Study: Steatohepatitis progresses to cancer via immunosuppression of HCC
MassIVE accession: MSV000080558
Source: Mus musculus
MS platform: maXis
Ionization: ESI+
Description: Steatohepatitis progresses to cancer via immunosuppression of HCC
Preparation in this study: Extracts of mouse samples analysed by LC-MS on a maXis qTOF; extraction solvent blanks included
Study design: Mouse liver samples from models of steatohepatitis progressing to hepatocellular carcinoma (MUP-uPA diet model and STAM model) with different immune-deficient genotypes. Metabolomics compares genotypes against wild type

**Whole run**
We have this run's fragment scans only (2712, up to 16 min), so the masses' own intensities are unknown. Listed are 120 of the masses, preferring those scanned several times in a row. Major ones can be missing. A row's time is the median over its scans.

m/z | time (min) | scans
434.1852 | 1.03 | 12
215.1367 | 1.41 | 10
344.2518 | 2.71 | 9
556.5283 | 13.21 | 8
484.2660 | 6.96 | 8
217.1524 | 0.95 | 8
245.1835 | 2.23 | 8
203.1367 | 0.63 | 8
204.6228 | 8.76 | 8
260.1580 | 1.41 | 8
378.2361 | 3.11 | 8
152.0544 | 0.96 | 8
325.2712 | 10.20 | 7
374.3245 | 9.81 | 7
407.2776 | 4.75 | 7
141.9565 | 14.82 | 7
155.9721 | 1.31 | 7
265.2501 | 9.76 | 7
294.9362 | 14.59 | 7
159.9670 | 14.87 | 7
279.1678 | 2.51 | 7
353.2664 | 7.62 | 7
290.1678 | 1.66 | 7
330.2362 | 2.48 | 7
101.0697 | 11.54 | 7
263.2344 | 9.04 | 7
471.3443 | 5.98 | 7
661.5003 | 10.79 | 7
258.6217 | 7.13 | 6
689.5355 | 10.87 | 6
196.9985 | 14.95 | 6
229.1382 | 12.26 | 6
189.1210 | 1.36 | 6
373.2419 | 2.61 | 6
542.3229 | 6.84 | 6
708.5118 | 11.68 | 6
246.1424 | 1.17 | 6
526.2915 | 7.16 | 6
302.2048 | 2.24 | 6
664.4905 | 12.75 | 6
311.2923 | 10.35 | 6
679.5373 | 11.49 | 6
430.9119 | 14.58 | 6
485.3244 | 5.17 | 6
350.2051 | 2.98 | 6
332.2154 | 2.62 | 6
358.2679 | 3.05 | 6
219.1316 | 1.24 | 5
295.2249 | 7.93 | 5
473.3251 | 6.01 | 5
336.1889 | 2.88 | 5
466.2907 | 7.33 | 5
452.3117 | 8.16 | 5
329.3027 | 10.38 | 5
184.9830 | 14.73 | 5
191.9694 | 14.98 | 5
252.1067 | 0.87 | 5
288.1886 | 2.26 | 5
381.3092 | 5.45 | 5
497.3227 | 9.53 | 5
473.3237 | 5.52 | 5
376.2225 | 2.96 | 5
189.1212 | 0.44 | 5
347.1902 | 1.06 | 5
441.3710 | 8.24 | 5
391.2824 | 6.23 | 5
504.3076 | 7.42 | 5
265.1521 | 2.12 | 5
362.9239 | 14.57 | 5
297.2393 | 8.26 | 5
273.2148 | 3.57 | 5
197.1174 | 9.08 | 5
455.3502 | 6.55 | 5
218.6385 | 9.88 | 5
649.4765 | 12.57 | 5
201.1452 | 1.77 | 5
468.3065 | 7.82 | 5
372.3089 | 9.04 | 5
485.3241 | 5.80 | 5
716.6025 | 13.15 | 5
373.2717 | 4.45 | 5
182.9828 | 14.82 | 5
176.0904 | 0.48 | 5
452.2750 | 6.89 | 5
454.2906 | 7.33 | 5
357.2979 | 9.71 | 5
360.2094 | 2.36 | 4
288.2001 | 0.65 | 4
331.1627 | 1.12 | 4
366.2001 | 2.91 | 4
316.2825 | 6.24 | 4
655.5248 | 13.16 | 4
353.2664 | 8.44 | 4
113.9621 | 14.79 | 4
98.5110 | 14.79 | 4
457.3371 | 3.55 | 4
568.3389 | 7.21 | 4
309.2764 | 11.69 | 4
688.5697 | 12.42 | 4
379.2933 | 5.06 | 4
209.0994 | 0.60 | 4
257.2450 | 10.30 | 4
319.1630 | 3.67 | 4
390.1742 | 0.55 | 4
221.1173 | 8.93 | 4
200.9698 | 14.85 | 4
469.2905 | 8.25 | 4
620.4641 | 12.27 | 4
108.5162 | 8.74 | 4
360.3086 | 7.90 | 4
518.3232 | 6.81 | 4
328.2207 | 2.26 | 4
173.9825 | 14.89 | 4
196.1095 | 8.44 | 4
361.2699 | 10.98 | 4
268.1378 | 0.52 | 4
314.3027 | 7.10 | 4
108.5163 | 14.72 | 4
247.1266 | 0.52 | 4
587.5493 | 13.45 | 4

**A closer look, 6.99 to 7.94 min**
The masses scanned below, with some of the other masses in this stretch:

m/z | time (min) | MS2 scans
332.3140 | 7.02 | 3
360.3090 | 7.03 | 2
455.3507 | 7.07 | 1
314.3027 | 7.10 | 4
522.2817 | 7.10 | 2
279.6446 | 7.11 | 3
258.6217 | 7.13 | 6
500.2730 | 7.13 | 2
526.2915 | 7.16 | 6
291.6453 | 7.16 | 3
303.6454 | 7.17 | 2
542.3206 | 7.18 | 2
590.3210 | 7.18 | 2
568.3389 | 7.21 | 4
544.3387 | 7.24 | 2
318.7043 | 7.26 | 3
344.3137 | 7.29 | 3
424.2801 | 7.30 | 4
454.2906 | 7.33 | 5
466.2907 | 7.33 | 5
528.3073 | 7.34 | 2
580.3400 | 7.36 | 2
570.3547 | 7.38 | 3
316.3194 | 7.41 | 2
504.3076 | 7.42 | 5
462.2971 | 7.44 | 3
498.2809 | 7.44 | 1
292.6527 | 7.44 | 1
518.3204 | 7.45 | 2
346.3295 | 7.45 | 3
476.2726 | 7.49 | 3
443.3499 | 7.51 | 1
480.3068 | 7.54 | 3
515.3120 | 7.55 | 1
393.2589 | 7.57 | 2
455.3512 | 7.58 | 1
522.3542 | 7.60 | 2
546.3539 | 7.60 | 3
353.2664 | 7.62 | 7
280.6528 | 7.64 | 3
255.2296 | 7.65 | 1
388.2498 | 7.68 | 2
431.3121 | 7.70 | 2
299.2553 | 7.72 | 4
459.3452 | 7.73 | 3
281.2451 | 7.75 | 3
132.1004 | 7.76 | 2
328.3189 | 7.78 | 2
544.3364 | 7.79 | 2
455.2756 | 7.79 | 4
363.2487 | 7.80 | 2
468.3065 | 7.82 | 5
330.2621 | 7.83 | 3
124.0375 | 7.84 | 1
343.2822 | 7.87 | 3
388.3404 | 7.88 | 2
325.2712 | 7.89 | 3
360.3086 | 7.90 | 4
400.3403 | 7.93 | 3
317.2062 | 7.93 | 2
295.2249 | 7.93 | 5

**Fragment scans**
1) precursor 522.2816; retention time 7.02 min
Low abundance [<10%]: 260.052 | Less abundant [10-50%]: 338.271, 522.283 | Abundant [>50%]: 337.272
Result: Composition C24H45NO9P+; not identified further. (p = 0.99). Likely class: Glycerophospholipids.
Fragment ions:
522.283 precursor
337.272 C21H37O3+

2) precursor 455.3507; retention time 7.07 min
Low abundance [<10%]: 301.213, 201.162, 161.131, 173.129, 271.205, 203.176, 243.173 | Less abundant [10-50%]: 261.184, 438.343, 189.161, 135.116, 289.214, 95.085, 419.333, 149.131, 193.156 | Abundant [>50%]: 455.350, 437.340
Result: Composition C30H47O3+; not identified further. (p = 1.00). Likely class: Prenol lipids.
Fragment ions:
455.350 precursor
437.340 C30H45O2+ loss of H2O
301.213 C20H29O2+
289.214 C19H29O2+
271.205 C19H27O+
261.184 C17H25O2+
243.173 C17H23O+
203.176 C15H23+
201.162 C15H21+
193.156 C13H21O+
189.161 C14H21+
173.129 C13H17+
161.131 C12H17+
149.131 C11H17+
135.116 C10H15+
95.085 C7H11+

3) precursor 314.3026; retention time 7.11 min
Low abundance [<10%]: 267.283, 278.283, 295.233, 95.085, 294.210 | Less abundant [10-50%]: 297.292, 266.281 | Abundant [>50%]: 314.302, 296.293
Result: C19H40NO2+; most likely C19H39NO2 as [M+H]+. No structure assigned. (p = 0.93).
Fragment ions:
314.302 precursor
296.293 C19H38NO+ loss of H2O
278.283 C19H36N+ loss of 2 H2O
266.281 C18H36N+ loss of CH4O2
95.085 C7H11+

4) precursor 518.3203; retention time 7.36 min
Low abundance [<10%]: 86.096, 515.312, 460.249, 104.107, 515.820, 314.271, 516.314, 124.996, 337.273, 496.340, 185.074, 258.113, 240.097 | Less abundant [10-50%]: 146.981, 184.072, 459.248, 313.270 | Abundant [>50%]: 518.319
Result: Composition C24H50NNaO7P+; not identified further. (p = 1.00). Likely class: Glycerophospholipids.
Fragment ions:
518.319 precursor
459.248 C21H41NaO7P+ loss of C3H9N
337.273 C21H37O3+
313.270 C19H37O3+
146.981 C2H5NaO4P+
104.107 C5H14NO+
86.096 C5H12N+

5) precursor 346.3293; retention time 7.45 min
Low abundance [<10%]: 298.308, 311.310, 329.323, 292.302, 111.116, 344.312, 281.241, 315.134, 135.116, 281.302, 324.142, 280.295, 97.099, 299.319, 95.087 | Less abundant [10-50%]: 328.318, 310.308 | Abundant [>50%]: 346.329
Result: C20H44NO3+; most likely C20H43NO3 as [M+H]+. No structure assigned. (p = 0.95).
Fragment ions:
346.329 precursor
328.318 C20H42NO2+ loss of H2O
310.308 C20H40NO+ loss of 2 H2O
298.308 C19H40NO+ loss of CH4O2
280.295 C19H38N+
135.116 C10H15+
111.116 C8H15+

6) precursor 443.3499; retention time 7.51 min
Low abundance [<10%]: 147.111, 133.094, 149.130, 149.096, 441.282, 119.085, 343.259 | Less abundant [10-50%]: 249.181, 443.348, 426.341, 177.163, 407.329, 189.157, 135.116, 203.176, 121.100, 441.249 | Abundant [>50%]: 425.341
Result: Composition C29H47O3+; not identified further. (p = 1.00).
Fragment ions:
443.348 precursor
425.341 C29H45O2+ loss of H2O
407.329 C29H43O+ loss of 2 H2O
343.259 C23H35O2+
249.181 C16H25O2+
203.176 C15H23+
177.163 C13H21+
149.130 C11H17+
135.116 C10H15+
121.100 C9H13+
119.085 C9H11+

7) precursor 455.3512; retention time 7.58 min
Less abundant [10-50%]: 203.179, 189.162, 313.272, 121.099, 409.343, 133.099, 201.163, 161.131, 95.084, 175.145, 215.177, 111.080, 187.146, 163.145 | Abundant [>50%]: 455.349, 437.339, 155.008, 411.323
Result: Composition C30H47O3+; not identified further. (p = 0.99). Likely class: Prenol lipids.
Fragment ions:
455.349 precursor
437.339 C30H45O2+ loss of H2O
411.323 C28H43O2+ loss of C2H4O
409.343 C29H45O+ loss of CH2O2
313.272 C19H37O3+
215.177 C16H23+
203.179 C15H23+
201.163 C15H21+
189.162 C14H21+
187.146 C14H19+
175.145 C13H19+
161.131 C12H17+
133.099 C10H13+
121.099 C9H13+
111.080 C7H11O+
95.084 C7H11+
Structure candidates, most likely first:
Betulonic acid, C=C(C)C1CCC2(C(=O)O)CCC3(C)C(CCC4C5(C)CCC(=O)C(C)(C)C5CCC43C)C12 as [M+H]+ (16%)
Maslinic acid, CC1(C)CCC2(C(=O)O)CCC3(C)C(=CCC4C5(C)CC(O)C(O)C(C)(C)C5CCC43C)C2C1 as [M+H-H2O]+ (7%)
Ursonic acid, CC1CCC2(C(=O)O)CCC3(C)C(=CCC4C5(C)CCC(=O)C(C)(C)C5CCC43C)C2C1C as [M+H]+ (7%)
oleanonic acid, CC1(C)CCC2(C(=O)O)CCC3(C)C(=CCC4C5(C)CCC(=O)C(C)(C)C5CCC43C)C2C1 as [M+H]+ (4%)
CC1(C)CCC23CCC4(C)C(CCC5C6(C)CCC(=O)C(C)(C)C6CCC54C)C2C1OC3=O as [M+H]+ (3%)
other (63%)

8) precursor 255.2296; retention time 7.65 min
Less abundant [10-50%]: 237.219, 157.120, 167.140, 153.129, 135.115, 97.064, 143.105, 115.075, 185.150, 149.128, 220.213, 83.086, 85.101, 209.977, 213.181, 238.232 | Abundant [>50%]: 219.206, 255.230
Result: Composition C16H31O2+; not identified further.

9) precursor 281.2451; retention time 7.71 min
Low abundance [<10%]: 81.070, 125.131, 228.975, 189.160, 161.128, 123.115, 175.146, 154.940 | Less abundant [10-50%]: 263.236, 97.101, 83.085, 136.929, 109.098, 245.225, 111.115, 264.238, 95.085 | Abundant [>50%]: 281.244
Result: C18H33O2+; most likely C18H32O2 as [M+H]+. No structure assigned. (p = 0.79). Likely class: Fatty Acyls.
Fragment ions:
281.244 precursor
263.236 C18H31O+ loss of H2O
245.225 C18H29+ loss of 2 H2O
125.131 C9H17+
123.115 C9H15+
111.115 C8H15+
97.101 C7H13+
95.085 C7H11+
83.085 C6H11+
81.070 C6H9+

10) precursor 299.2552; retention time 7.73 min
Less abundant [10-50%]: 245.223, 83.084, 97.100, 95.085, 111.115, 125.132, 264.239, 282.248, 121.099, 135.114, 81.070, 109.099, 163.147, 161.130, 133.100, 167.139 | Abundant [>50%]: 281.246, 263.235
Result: Composition C18H35O3+; not identified further. (p = 1.00).
Fragment ions:
281.246 C18H33O2+ loss of H2O
263.235 C18H31O+ loss of 2 H2O
245.223 C18H29+ loss of 3 H2O
163.147 C12H19+
161.130 C12H17+
133.100 C10H13+
125.132 C9H17+
121.099 C9H13+
111.115 C8H15+
109.099 C8H13+
97.100 C7H13+
95.085 C7H11+
83.084 C6H11+
81.070 C6H9+

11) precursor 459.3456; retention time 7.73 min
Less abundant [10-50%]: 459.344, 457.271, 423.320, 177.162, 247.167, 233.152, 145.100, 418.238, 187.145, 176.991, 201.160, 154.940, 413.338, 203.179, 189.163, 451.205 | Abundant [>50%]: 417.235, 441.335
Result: C29H47O4+; most likely C29H46O4 as [M+H]+. No structure assigned. (p = 0.78).
Fragment ions:
459.344 precursor
441.335 C29H45O3+ loss of H2O
423.320 C29H43O2+ loss of 2 H2O
413.338 C28H45O2+ loss of CH2O2
247.167 C16H23O2+
233.152 C15H21O2+
203.179 C15H23+
201.160 C15H21+
189.163 C14H21+
187.145 C14H19+
177.162 C13H21+
145.100 C11H13+

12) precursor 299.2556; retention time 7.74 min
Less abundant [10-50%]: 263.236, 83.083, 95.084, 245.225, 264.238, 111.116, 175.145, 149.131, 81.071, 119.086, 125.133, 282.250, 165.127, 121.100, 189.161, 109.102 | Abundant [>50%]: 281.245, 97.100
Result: Composition C18H35O3+; not identified further. (p = 1.00).
Fragment ions:
281.245 C18H33O2+ loss of H2O
263.236 C18H31O+ loss of 2 H2O
245.225 C18H29+ loss of 3 H2O
149.131 C11H17+
121.100 C9H13+
119.086 C9H11+
111.116 C8H15+
97.100 C7H13+
95.084 C7H11+
81.071 C6H9+

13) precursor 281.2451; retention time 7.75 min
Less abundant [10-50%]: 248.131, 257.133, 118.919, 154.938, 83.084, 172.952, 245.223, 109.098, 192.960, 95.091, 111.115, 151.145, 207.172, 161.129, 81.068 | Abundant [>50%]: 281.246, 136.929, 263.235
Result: Composition C18H33O2+; not identified further. A better scan would help confirm this. Some main peaks are unassigned, so the spectrum may be mixed.

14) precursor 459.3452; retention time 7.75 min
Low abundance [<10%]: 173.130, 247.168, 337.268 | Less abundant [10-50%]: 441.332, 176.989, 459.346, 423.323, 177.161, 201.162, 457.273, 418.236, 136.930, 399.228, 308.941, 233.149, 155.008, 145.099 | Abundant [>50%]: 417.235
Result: C29H47O4+; most likely C29H46O4 as [M+H]+. No structure assigned. Some main peaks are unassigned, so the spectrum may be mixed.

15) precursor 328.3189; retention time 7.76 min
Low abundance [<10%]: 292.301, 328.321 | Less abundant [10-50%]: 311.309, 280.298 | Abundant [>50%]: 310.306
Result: C20H42NO2+; most likely C20H41NO2 as [M+H]+. No structure assigned. (p = 0.82).
Fragment ions:
328.321 precursor
310.306 C20H40NO+ loss of H2O
280.298 C19H38N+ loss of CH4O2
Structure candidates for C20H41NO2 [M+H]+, most likely first:
N,N-Dimethylsphingosine, CCCCCCCCCCCCCC=CC(O)C(CO)N(C)C (15%)
other (85%)

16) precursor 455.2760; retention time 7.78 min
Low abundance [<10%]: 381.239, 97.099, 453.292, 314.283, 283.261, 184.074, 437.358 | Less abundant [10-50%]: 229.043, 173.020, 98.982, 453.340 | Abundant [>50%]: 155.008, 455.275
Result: A weak lead: LPG O-15:1, C21H43O8P, [M+H]+. (p = 0.61).
Fragment ions:
455.275 precursor
381.239 C18H38O6P+ loss of C3H6O2
283.261 C18H35O2+
229.043 C6H14O7P+
173.020 C3H10O6P+
155.008 C3H8O5P+
98.982 H4O4P+
97.099 C7H13+

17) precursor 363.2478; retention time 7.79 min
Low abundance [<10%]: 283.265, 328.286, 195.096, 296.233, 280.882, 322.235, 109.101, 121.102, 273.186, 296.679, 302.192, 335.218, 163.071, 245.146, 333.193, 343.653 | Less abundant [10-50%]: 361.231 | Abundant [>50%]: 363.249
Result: Tentative composition C20H36NaO4+. A better scan would help confirm this.

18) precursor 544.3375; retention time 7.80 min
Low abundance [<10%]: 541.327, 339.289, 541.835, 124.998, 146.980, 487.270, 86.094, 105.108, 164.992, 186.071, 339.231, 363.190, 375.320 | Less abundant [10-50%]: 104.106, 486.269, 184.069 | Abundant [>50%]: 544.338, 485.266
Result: Composition C26H52NNaO7P+; not identified further.

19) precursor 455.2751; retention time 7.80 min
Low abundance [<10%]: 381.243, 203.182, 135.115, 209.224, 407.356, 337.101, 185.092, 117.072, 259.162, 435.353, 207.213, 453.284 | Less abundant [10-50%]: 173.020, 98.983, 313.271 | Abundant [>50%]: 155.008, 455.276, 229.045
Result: A weak lead: LPG O-15:1, C21H43O8P, [M+H]+. (p = 0.62).
Fragment ions:
455.276 precursor
313.271 C19H37O3+
229.045 C6H14O7P+
209.224 C15H29+
185.092 C6H18O4P+
155.008 C3H8O5P+
135.115 C10H15+
98.983 H4O4P+

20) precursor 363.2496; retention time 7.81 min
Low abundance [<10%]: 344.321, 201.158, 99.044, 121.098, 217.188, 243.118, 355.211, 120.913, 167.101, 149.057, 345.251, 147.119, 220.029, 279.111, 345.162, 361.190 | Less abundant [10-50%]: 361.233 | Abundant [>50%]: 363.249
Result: Tentative composition C20H36NaO4+. A better scan would help confirm this.

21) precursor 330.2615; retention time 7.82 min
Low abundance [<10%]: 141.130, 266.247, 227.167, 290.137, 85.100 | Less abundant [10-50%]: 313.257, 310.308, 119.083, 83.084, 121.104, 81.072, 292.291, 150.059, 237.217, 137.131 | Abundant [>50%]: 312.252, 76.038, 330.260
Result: Composition C18H36NO4+; not identified further. (p = 0.99).
Fragment ions:
330.260 precursor
312.252 C18H34NO3+ loss of H2O
266.247 C17H32NO+ loss of CH2O2 + H2O
237.217 C16H29O+ loss of C2H7NO3
137.131 C10H17+
119.083 C9H11+
85.100 C6H13+
83.084 C6H11+
76.038 C2H6NO2+
Structure candidates for C18H35NO4 [M+H]+, most likely first:
3-hydroxyhexadecanoyl glycine, CCCCCCCCCCCCCC(O)CC(=O)NCC(=O)O (15%)
other (85%)

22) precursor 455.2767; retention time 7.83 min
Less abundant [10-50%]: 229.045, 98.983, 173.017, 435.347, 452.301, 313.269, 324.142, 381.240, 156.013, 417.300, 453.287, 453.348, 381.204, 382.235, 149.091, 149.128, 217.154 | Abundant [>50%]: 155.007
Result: Tentative composition C21H44O8P+. A better scan would help confirm this.

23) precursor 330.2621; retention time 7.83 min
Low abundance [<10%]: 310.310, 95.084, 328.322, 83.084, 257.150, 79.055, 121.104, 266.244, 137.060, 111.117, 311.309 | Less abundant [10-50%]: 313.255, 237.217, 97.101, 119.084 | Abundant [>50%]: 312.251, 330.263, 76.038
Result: Level 3: C18H35NO4 | [M+H]+ | 3-hydroxyhexadecanoyl glycine or isomer | C(CCCCCCCCCCCC)C(O)CC(=O)NCC(=O)O Chain, branch and double-bond positions are not determined. Class: Organic acids and derivatives > Carboxylic acids and derivatives.
Fragment ions:
330.263 precursor
312.251 C18H34NO3+ loss of H2O
266.244 C17H32NO+ loss of CH2O2 + H2O
237.217 C16H29O+ loss of C2H7NO3
111.117 C8H15+
97.101 C7H13+
95.084 C7H11+
83.084 C6H11+
79.055 C6H7+
76.038 C2H6NO2+

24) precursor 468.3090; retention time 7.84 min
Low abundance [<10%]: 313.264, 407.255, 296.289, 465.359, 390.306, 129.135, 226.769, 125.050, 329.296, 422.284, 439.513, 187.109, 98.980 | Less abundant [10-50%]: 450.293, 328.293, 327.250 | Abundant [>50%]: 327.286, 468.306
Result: Fragments are those of a lysophosphatidylethanolamine. Mass fits LPE 17:0, C22H46NO7P, as [M+H]+. Branching and the place of the chain on the backbone are not determined.
Fragment ions:
468.306 precursor
450.293 C22H45NO6P+ loss of H2O
407.255 C20H40O6P+ loss of C2H7NO
390.306 C21H45NO3P+ loss of CH2O4
327.286 C20H39O3+
327.250 C19H35O4+
187.109 C13H15O+

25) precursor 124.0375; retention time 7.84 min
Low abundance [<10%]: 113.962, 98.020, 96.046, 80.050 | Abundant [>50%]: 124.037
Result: Composition C6H6NO2+; not identified further. A better scan would help confirm this.

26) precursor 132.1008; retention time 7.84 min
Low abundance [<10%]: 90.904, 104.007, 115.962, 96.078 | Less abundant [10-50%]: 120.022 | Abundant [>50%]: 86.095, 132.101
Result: Tentatively Leucine, CC(C)CC(N)C(=O)O or a related isomer (C6H13NO2, [M+H]+). (p = 0.51). Likely class: Carboxylic acids and derivatives.
Fragment ions:
132.101 precursor
96.078 C6H10N+ loss of 2 H2O
86.095 C5H12N+ loss of CH2O2

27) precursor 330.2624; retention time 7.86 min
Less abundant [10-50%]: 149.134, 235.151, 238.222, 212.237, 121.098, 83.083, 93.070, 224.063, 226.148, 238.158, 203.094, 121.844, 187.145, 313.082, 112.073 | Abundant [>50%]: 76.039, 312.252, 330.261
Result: Tentatively 3-hydroxyhexadecanoyl glycine, CCCCCCCCCCCCCC(O)CC(=O)NCC(=O)O or a related isomer (C18H35NO4, [M+H]+).

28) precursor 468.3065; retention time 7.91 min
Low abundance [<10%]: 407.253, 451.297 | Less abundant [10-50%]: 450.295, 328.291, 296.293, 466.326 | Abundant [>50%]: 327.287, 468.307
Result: [M+H]+ of LPE 17:0, C22H46NO7P (rule-based lipid annotation). Branching and the place of the chain on the backbone are not determined.
Fragment ions:
468.307 precursor
450.295 C22H45NO6P+ loss of H2O
407.253 C20H40O6P+ loss of C2H7NO
327.287 C20H39O3+
296.293 C19H38NO+

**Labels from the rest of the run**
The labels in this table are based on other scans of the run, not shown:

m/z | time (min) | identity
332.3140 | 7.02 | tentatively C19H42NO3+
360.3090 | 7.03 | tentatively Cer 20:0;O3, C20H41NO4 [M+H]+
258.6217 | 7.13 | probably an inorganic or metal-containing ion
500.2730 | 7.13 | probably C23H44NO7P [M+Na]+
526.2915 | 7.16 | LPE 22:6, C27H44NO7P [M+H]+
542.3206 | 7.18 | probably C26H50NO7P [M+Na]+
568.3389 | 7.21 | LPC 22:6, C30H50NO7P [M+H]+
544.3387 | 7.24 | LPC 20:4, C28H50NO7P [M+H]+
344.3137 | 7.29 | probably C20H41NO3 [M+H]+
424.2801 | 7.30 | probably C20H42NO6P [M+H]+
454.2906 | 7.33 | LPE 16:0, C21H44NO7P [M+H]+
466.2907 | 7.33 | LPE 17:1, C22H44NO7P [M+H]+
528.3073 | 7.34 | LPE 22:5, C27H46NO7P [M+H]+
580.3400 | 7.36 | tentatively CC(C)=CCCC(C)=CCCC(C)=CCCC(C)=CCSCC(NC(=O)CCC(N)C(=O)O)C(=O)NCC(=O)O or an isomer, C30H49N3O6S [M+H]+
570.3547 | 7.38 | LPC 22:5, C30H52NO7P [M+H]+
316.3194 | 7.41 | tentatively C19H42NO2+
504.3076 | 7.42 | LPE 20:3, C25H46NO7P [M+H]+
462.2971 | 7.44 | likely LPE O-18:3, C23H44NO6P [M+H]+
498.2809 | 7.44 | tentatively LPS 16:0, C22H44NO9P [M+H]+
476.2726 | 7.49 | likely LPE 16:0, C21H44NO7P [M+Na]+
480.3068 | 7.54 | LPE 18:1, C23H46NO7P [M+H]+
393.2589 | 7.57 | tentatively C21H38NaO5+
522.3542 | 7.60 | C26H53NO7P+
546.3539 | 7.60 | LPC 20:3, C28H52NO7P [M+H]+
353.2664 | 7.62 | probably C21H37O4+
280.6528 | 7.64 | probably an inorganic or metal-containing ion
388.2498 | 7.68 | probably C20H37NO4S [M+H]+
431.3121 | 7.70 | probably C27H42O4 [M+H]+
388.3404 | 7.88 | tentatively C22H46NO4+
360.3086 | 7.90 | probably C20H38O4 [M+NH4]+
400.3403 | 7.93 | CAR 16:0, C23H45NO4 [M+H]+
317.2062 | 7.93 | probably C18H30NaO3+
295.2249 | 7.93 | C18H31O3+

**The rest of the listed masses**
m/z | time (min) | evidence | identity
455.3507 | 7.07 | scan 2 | C30H47O3+
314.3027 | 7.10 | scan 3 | probably C19H39NO2 [M+H]+
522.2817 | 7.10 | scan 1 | C24H45NO9P+
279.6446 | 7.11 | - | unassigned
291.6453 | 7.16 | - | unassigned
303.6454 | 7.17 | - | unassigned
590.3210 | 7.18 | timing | probably [M+Na]+ of the molecule that gives 568.3389 (LPC 22:6)
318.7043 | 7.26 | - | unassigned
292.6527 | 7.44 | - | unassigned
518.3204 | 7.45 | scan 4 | C24H50NNaO7P+
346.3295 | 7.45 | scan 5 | probably C20H43NO3 [M+H]+
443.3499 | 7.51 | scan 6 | C29H47O3+
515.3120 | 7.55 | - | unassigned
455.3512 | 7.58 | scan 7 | C30H47O3+
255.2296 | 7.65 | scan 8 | probably C16H31O2+
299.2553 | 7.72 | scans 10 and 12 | C18H35O3+
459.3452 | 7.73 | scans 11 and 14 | probably C29H46O4 [M+H]+
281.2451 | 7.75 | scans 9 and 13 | probably C18H32O2 [M+H]+
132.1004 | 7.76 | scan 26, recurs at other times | tentatively Leucine or an isomer, C6H13NO2 [M+H]+ (perhaps background, or a peak's tail)
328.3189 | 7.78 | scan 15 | probably C20H41NO2 [M+H]+
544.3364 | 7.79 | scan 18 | probably C26H52NNaO7P+
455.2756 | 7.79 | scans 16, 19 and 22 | tentatively LPG O-15:1, C21H43O8P [M+H]+
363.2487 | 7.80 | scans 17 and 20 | tentatively C20H36NaO4+
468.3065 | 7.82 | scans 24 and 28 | LPE 17:0, C22H46NO7P [M+H]+
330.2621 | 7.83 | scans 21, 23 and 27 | tentatively 3-hydroxyhexadecanoyl glycine or an isomer, C18H35NO4 [M+H]+
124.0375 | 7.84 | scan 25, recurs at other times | probably C6H6NO2+ (perhaps background, or a peak's tail)
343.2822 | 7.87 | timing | probably [M+H]+ of the molecule that gives 360.3086 (C20H38O4)
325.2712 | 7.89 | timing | probably [M+H-H2O]+ of the molecule that gives 360.3086 (C20H38O4)

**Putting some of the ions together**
- At 7.21 min, 2 masses probably come from one molecule, LPC 22:6 (C30H50NO7P): 568.3389 [M+H]+ and 590.3210 [M+Na]+.
- At 7.90 min, 3 masses probably come from one molecule, C20H38O4: 360.3086 [M+NH4]+, 343.2822 [M+H]+ and 325.2712 [M+H-H2O]+.